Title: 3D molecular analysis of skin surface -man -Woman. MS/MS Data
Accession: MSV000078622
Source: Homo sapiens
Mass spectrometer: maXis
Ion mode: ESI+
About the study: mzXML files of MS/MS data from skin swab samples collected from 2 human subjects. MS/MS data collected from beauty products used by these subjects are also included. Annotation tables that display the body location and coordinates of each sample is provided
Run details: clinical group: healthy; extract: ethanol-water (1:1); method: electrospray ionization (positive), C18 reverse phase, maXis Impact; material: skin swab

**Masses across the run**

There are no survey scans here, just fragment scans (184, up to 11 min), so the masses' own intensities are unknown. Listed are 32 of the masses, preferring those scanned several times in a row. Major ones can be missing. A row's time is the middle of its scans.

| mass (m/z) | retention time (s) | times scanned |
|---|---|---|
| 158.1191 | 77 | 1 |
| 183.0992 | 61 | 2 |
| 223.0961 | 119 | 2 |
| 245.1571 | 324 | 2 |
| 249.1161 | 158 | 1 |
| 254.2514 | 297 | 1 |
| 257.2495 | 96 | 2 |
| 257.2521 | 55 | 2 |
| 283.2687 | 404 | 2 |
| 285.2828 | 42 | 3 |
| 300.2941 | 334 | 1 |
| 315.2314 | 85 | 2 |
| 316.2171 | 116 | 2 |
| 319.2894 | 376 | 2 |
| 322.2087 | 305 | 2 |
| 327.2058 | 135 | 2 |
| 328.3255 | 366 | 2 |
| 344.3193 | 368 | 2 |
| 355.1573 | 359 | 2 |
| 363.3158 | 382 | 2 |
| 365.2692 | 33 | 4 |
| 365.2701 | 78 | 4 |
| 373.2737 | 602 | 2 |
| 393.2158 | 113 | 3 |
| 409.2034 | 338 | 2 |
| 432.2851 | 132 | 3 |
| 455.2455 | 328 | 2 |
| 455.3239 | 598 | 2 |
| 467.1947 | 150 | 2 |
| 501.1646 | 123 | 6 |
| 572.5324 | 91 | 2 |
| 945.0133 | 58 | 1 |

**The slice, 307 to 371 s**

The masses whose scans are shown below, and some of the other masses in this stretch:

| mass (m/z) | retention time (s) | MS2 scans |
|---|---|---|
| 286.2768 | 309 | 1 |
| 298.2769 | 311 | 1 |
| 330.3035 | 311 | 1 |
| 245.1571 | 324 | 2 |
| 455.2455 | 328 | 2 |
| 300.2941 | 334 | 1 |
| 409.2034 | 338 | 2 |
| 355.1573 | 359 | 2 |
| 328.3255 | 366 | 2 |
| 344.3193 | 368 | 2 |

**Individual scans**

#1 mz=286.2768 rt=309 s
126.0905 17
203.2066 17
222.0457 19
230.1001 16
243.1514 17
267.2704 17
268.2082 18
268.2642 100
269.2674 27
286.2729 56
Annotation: Best ion formula, uncertain: C17H36NO2+. A better scan would help confirm this. Some main peaks are unassigned, so the spectrum may be mixed.

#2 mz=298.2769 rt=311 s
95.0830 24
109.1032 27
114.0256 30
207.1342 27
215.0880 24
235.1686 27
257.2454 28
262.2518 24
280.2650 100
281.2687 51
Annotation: Best ion formula, uncertain: C18H36NO2+. Some main peaks are unassigned, so the spectrum may be mixed.

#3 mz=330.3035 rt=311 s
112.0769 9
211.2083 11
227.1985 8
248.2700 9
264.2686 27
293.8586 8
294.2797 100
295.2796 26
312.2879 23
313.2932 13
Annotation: Best ion formula, uncertain: C19H40NO3+.
Fragment ions: 112.0769 C6H10NO+ | 227.1985 C14H27O2+ (C5H13NO lost) | 264.2686 C18H34N+ | 294.2797 C19H36NO+ (2 H2O lost) | 312.2879 C19H38NO2+ (H2O lost)

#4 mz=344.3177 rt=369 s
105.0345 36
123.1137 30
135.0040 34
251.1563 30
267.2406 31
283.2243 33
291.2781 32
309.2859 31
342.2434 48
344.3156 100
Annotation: Best ion formula, uncertain: C20H42NO3+. A better scan would help confirm this. Some main peaks are unassigned, so the spectrum may be mixed.

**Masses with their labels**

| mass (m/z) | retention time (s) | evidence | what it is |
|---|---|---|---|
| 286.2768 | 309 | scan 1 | tentatively C17H36NO2+ (the spectrum may be mixed) |
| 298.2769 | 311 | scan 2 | tentatively C18H36NO2+ (the spectrum may be mixed) |
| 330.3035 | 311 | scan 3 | tentatively C19H40NO3+ |
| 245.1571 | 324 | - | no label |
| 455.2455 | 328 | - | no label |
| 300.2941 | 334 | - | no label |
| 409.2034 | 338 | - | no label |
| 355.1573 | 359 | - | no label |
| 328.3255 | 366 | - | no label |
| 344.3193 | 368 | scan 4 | tentatively C20H42NO3+ (the spectrum may be mixed) |